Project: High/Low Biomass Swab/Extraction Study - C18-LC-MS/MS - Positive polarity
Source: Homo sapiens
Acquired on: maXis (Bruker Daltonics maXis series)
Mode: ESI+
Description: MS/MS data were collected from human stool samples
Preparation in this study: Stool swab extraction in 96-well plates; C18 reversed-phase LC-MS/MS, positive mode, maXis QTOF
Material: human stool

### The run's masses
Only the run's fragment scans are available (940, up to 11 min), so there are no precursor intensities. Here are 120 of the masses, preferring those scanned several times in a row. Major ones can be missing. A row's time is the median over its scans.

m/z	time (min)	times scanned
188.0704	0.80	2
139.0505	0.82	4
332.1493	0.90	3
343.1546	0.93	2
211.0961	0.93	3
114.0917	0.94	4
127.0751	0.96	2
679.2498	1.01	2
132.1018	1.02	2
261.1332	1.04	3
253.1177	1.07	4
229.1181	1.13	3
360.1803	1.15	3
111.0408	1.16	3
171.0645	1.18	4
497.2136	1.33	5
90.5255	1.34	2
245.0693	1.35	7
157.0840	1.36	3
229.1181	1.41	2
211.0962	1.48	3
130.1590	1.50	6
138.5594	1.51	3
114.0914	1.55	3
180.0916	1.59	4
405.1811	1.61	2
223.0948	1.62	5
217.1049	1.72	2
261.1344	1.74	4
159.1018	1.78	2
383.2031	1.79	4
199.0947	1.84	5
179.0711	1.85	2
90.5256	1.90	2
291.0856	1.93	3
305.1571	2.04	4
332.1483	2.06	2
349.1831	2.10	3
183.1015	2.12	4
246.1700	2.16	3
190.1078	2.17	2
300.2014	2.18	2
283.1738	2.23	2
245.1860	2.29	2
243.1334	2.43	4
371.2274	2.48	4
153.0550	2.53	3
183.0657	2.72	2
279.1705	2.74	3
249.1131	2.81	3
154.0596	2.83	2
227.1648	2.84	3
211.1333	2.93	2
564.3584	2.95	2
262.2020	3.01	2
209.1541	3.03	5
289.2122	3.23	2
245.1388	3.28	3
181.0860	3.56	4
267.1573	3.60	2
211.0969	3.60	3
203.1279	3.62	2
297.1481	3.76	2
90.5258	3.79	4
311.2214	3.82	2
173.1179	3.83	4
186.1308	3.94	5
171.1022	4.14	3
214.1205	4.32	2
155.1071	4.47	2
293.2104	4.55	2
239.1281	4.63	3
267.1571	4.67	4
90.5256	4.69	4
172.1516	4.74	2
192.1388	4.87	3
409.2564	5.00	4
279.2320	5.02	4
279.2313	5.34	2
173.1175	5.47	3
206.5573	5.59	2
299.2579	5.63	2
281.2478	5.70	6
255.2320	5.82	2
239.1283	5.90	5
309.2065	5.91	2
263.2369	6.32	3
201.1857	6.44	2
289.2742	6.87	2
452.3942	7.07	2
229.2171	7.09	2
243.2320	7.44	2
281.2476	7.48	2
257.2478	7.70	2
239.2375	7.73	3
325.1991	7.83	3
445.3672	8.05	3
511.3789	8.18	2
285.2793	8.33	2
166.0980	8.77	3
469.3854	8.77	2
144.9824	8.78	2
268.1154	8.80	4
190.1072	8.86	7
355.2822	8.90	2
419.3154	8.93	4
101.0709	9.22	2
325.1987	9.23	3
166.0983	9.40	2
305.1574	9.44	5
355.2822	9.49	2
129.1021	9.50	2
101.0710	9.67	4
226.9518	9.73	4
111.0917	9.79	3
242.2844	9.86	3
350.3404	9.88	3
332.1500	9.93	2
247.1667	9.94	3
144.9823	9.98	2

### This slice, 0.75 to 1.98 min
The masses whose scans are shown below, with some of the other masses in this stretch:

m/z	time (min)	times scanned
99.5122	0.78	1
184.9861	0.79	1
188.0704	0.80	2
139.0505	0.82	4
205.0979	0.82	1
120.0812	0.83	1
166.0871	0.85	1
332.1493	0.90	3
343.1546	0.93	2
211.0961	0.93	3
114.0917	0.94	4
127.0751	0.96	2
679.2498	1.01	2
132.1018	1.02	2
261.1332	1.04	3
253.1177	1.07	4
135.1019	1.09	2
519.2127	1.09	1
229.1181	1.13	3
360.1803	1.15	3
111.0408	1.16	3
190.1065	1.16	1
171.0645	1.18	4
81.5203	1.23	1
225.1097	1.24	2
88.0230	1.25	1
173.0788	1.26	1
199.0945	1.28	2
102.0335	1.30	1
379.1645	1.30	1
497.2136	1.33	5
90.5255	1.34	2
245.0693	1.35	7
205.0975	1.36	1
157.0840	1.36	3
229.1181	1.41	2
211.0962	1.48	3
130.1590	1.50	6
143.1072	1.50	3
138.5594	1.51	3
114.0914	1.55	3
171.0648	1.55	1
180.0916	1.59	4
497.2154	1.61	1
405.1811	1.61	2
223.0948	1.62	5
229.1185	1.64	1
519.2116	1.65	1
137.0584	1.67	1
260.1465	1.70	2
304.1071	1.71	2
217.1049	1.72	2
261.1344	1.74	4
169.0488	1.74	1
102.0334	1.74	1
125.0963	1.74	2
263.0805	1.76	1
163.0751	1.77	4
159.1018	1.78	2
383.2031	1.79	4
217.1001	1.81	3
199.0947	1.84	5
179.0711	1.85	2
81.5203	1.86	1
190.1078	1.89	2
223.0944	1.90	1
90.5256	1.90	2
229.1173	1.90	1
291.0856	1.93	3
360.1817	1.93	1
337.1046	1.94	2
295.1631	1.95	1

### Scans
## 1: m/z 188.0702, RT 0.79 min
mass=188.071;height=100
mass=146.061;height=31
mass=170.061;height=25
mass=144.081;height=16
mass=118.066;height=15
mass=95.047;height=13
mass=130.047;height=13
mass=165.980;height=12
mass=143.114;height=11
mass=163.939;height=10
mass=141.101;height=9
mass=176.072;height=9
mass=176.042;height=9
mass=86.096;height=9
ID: Ion formula probably C11H10NO2+.

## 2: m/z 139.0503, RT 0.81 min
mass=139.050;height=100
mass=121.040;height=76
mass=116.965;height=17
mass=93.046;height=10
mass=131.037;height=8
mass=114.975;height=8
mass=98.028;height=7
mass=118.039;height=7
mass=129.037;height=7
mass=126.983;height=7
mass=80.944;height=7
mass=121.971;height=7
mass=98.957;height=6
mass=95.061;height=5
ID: Ion C6H7N2O2+, likely [M+H]+ of C6H6N2O2; structure open.
Chance of each structure for C6H6N2O2 [M+H]+: Urocanic acid, O=C(O)C=Cc1cnc[nH]1 44% | 2-aminonicotinic acid, Nc1ncccc1C(=O)O 6% | 4-aminonicotinic acid, Nc1ccncc1C(=O)O 6% | something else 44%
Peak assignments: 93.046 C5H5N2+ loss of CH2O2 | 95.061 C5H7N2+ loss of CO2 | 121.040 C6H5N2O+ loss of H2O | 139.050 C6H7N2O2+ (precursor)

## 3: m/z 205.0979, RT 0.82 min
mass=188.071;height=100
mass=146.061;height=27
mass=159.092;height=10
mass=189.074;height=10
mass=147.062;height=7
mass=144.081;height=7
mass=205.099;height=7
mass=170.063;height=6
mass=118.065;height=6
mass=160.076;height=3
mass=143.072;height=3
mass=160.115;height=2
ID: Level 3: C11H12N2O2 | [M+H]+ | Tryptophan or isomer | NC(Cc1c[nH]c2ccccc12)C(=O)O Alternative with the same formula: O=C(O)CNCc1c[nH]c2ccccc12. (Indoles and derivatives).
Peak assignments: 118.065 C8H8N+ loss of C3H5NO2 | 144.081 C10H10N+ loss of CH3NO2 | 146.061 C9H8NO+ loss of C2H5NO | 159.092 C10H11N2+ loss of CH2O2 | 160.076 C10H10NO+ loss of CH3NO | 188.071 C11H10NO2+ loss of NH3 | 205.099 C11H13N2O2+ (precursor)

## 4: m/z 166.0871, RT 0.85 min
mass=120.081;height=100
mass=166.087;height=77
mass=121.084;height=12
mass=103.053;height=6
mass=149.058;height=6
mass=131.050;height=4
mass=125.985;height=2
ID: Ion C9H12NO2+, likely [M+H]+ of C9H11NO2; structure open. This scan alone may not settle the call.
Chance of each structure: Cinnamic acid, O=C(O)C=Cc1ccccc1 as [M+NH4]+ 7% | Phenylalanine, NC(Cc1ccccc1)C(=O)O as [M+H]+ 6% | something else 87%
Peak assignments: 103.053 C8H7+ loss of CH5NO2 | 120.081 C8H10N+ loss of CH2O2 | 166.087 C9H12NO2+ (precursor)

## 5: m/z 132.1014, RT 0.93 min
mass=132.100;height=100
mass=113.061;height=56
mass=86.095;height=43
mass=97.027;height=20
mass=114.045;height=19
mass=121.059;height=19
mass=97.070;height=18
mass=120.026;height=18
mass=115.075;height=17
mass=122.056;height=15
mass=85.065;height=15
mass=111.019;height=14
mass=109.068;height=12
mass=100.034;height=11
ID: Neutral losses: NH3 to 115.075, CH2O2 to 86.095. Low-mass fragments fit 86.095 C5H12N+. Formula: undetermined. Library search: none.

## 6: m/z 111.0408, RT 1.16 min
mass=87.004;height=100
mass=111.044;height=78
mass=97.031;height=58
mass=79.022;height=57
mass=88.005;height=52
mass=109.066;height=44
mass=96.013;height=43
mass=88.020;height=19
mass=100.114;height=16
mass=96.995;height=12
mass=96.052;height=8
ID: Formula: undetermined. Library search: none.

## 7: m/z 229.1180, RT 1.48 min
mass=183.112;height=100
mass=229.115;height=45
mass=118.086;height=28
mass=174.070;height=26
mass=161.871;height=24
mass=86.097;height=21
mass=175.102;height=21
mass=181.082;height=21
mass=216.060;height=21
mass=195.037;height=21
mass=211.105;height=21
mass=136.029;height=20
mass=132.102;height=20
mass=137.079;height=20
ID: The ion is C10H17N2O4+. This scan alone may not settle the call. Much of the strong signal is not assigned to this ion.

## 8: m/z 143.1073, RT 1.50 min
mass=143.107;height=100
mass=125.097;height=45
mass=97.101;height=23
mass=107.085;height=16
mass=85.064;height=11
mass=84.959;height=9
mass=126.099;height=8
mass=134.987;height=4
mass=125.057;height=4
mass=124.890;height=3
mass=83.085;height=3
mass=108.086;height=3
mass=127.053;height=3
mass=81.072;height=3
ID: The ion is C8H15O2+. This scan alone may not settle the call.
Chance of each structure for C8H14O2 [M+H]+: 4,6-dimethyloxepan-2-one, CC1COC(=O)CC(C)C1 6% | CCCC1CCCC(=O)O1 4% | gamma-Octanolactone, CCCCC1CCC(=O)O1 3% | something else 87%
Peak assignments: 83.085 C6H11+ loss of C2H4O2 | 85.064 C5H9O+ loss of C3H6O | 97.101 C7H13+ loss of CH2O2 | 107.085 C8H11+ loss of 2 H2O | 125.097 C8H13O+ loss of H2O | 143.107 C8H15O2+ (precursor)

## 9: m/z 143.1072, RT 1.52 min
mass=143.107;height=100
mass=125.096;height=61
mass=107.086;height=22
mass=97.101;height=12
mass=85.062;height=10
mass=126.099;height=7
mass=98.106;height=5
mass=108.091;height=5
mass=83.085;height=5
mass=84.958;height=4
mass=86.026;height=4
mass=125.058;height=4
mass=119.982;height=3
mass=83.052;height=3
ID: The ion is C8H15O2+. This scan alone may not settle the call.
Chance of each structure for C8H14O2 [M+H]+: 4,6-dimethyloxepan-2-one, CC1COC(=O)CC(C)C1 6% | CCCC1CCCC(=O)O1 4% | gamma-Octanolactone, CCCCC1CCC(=O)O1 3% | something else 87%
Peak assignments: 83.085 C6H11+ loss of C2H4O2 | 97.101 C7H13+ loss of CH2O2 | 107.086 C8H11+ loss of 2 H2O | 125.096 C8H13O+ loss of H2O | 143.107 C8H15O2+ (precursor)

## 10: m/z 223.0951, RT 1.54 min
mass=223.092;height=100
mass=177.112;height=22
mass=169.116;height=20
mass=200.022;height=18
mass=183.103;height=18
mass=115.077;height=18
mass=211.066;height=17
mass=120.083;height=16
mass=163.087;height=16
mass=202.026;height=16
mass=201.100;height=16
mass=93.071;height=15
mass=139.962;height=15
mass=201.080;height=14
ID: Low-mass fragments fit 115.077 C6H11O2+, 93.071 C7H9+. Formula: undetermined. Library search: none.

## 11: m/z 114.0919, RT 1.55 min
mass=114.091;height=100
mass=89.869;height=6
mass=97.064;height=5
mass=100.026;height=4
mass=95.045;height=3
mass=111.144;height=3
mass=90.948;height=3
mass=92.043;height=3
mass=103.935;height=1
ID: Ion formula probably C6H12NO+.

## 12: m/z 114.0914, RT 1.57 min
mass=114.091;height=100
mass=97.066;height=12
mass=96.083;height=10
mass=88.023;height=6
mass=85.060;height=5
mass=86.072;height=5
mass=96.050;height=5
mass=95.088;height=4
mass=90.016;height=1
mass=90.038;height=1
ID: Ion formula probably C6H12NO+.

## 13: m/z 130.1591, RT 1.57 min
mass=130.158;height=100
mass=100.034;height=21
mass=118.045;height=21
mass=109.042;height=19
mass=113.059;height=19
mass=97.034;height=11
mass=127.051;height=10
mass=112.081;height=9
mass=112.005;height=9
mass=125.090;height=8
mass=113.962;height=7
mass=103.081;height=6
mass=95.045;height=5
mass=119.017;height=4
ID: Ion formula probably C8H20N+.

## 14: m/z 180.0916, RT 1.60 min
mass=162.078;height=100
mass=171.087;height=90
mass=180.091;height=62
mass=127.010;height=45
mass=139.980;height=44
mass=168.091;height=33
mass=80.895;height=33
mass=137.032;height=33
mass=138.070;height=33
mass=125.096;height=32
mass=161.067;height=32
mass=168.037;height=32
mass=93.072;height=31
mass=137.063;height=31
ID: Formula: undetermined. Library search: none.

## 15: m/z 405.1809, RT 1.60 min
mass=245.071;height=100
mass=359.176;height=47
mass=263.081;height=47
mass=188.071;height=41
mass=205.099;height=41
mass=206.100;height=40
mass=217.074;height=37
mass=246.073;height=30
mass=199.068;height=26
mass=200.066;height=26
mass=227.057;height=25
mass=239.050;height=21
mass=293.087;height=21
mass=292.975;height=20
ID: Neutral losses: CH2O2 to 359.176. Tentative formulas, best first: C16H29N4O6S+ 0.14. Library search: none.

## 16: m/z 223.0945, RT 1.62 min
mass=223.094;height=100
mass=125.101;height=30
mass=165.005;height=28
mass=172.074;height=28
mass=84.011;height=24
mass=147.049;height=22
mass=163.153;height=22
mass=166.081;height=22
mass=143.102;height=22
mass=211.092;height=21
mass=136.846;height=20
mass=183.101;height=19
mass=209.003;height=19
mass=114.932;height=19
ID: Ion formula probably C10H16NaO4+. Another ion of the same compound would help confirm this. Much of the strong signal is not assigned to this ion.

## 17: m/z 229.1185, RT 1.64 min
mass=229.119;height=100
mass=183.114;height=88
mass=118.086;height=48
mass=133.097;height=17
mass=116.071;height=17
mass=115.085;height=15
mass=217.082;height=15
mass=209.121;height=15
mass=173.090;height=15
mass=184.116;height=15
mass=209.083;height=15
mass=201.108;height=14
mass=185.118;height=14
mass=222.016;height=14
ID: Ion formula probably C10H17N2O4+.

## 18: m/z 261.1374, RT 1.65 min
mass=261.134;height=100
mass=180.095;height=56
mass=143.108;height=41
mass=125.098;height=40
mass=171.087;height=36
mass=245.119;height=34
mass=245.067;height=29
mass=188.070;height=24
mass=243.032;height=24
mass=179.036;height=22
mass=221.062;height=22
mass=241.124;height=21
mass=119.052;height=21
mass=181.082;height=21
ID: Low-mass fragments fit 143.108 C8H15O2+, 125.098 C8H13O+. Formula: undetermined. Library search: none.

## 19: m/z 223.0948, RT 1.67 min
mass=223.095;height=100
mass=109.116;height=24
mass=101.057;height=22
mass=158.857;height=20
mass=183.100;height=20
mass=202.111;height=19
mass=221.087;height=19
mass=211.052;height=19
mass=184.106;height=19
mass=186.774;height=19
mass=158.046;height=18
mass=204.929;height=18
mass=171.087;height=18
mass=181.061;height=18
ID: Ion formula probably C10H16NaO4+. Another ion of the same compound would help confirm this. Much of the strong signal is not assigned to this ion.

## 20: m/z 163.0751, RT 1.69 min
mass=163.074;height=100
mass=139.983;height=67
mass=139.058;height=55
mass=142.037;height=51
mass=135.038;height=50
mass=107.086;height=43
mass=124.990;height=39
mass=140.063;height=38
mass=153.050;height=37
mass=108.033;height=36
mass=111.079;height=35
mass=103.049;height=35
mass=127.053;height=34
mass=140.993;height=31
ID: Ion formula probably C10H11O2+. This scan alone may not settle the call. Much of the strong signal is not assigned to this ion.

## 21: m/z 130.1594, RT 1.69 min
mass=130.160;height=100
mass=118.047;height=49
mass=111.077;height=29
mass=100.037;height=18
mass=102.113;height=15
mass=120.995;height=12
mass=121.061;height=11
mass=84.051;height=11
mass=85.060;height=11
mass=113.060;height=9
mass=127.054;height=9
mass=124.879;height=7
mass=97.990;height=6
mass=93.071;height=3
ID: Ion formula probably C8H20N+. Much of the strong signal is not assigned to this ion.

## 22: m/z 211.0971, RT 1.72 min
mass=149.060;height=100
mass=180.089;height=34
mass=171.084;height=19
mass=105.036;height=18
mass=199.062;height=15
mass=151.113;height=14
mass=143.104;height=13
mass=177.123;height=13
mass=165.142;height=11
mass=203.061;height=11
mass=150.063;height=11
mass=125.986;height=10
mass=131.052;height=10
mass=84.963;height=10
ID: Ion formula probably C11H15O4+. Much of the strong signal is not assigned to this ion.

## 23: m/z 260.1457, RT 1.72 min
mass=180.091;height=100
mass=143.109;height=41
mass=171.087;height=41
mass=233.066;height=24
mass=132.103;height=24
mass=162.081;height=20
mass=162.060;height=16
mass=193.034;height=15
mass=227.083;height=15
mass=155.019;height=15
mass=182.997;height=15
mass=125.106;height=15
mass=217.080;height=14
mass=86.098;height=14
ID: Low-mass fragments fit 86.098 C5H12N+. Formula: undetermined. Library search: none.

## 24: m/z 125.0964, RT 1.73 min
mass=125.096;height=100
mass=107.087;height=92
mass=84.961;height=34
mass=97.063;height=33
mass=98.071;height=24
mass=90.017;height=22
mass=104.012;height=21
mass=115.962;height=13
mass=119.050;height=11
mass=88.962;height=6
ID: Ion formula probably C8H13O+. This scan alone may not settle the call.

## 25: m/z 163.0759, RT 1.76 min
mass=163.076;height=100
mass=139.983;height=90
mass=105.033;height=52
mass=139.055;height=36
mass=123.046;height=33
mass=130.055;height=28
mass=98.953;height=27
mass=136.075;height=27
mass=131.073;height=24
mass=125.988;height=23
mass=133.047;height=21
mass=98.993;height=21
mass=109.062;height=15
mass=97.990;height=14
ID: Ion formula probably C10H11O2+. This scan alone may not settle the call. Much of the strong signal is not assigned to this ion.

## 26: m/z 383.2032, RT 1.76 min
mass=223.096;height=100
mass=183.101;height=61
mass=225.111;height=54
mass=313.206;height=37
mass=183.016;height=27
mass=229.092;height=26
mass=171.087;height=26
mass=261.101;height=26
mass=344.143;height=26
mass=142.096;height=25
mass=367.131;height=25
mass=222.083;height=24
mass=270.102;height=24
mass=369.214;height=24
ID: Formula: undetermined. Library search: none.

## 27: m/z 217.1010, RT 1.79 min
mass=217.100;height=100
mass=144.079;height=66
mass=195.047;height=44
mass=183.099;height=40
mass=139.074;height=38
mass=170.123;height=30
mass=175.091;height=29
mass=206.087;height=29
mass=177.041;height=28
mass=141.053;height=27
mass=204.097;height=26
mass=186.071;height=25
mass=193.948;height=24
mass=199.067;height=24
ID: Neutral losses: C2H2O to 175.091. Formula: undetermined. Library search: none.

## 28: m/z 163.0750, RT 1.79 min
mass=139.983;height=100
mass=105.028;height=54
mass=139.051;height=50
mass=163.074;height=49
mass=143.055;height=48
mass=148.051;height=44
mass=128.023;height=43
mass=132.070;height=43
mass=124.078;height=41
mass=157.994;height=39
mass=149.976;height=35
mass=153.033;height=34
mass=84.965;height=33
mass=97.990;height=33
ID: Ion formula probably C10H11O2+. This scan alone may not settle the call. Much of the strong signal is not assigned to this ion.

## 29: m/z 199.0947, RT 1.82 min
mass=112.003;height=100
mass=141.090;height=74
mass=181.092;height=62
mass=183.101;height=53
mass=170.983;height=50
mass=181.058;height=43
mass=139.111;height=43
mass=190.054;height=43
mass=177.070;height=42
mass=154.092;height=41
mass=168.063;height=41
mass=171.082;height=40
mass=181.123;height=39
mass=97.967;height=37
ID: Formula: undetermined. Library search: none.

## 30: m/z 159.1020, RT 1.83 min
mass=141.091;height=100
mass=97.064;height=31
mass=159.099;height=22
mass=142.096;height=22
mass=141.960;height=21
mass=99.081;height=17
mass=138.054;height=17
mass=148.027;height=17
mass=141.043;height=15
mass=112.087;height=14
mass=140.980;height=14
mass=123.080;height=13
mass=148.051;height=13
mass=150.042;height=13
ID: Ion C8H15O3+, likely [M+H]+ of C8H14O3; structure open. Much of the strong signal is not assigned to this ion.

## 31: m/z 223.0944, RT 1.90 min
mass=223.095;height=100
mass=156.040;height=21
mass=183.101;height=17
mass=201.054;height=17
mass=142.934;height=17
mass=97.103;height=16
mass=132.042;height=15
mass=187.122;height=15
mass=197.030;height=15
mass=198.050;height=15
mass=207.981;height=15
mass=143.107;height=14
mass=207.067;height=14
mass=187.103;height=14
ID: Ion formula probably C10H16NaO4+. Much of the strong signal is not assigned to this ion.

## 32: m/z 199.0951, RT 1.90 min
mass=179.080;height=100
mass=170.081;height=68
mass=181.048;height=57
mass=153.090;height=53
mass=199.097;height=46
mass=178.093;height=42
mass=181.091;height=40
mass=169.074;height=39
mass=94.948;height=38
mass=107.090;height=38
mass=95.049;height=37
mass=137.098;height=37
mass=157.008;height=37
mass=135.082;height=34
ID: Neutral losses: CH2O2 to 153.090. Formula: undetermined. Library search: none.

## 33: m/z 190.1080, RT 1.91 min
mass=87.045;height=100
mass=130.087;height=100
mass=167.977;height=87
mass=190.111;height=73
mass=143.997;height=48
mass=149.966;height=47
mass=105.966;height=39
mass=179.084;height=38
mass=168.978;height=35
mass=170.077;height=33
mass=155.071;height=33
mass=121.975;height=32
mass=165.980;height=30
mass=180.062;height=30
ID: Neutral losses: H2O + NH3 to 155.071, C2H4O2 to 130.087. Low-mass fragments fit 130.087 C6H12NO2+, 87.045 C4H7O2+. Formula: undetermined. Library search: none.

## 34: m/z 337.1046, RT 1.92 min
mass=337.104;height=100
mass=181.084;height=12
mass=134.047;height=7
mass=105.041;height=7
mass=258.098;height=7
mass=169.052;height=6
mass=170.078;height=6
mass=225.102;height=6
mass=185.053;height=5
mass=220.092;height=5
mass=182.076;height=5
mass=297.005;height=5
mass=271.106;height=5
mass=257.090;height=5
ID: Ion formula probably C18H18NaO5+. Another ion of the same compound would help confirm this.

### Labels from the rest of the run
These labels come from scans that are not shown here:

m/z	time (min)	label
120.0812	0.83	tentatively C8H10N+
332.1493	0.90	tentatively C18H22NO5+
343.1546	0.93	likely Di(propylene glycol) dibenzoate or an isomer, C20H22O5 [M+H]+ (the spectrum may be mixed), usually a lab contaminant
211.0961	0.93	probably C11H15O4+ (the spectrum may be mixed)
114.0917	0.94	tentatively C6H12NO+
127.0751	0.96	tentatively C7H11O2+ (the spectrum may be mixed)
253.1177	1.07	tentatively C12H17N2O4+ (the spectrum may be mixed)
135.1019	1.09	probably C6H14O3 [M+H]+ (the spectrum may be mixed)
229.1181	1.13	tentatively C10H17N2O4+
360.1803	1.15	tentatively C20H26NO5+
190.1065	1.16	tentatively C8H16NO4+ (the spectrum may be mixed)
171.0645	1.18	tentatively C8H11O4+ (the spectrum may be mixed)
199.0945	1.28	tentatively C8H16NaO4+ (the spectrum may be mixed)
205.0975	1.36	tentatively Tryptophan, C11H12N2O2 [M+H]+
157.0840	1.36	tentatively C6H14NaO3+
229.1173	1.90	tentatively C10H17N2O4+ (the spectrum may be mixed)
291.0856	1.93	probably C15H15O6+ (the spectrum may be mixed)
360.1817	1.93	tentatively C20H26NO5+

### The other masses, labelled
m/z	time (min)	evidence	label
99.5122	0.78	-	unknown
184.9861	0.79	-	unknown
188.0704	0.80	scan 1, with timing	probably [M+H-NH3]+ of the molecule that gives 205.0979 (tentatively Tryptophan or an isomer)
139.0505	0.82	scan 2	probably C6H6N2O2 [M+H]+
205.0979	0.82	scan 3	tentatively Tryptophan or an isomer, C11H12N2O2 [M+H]+
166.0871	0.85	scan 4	probably C9H11NO2 [M+H]+
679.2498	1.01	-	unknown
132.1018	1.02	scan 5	unknown
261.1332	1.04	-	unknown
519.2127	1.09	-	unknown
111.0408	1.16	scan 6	unknown
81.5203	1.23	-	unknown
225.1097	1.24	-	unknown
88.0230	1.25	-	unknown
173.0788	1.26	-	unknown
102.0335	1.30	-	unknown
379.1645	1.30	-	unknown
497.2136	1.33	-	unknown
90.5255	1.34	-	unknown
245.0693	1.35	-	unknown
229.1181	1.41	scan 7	probably C10H17N2O4+ (the spectrum may be mixed)
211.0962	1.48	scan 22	tentatively C11H15O4+ (the spectrum may be mixed)
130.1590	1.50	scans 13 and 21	tentatively C8H20N+
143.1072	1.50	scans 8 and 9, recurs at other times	probably C8H15O2+ (perhaps background, or a peak's tail)
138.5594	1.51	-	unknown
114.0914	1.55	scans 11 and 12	tentatively C6H12NO+
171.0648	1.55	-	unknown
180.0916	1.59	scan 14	unknown
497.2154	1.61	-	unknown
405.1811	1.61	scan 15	unknown
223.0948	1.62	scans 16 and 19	tentatively C10H16NaO4+ (the spectrum may be mixed)
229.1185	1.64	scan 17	tentatively C10H17N2O4+
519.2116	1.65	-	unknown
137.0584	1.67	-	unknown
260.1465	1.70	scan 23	unknown
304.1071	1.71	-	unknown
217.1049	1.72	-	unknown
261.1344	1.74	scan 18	unknown
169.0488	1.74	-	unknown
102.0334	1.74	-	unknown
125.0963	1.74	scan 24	tentatively C8H13O+
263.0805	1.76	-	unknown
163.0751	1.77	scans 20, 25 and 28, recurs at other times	tentatively C10H11O2+ (the spectrum may be mixed) (perhaps background, or a peak's tail)
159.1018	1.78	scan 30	probably C8H14O3 [M+H]+ (the spectrum may be mixed)
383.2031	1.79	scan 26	unknown
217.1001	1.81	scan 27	unknown
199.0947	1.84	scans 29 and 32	unknown
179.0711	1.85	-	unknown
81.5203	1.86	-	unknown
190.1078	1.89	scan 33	unknown
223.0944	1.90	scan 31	tentatively C10H16NaO4+ (the spectrum may be mixed)
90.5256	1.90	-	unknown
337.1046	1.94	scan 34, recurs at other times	tentatively C18H18NaO5+ (perhaps background, or a peak's tail)
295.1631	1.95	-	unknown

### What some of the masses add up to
- At 0.82 min, 2 masses probably come from one molecule, tentatively Tryptophan or an isomer (C11H12N2O2): 205.0979 [M+H]+ and 188.0704 [M+H-NH3]+.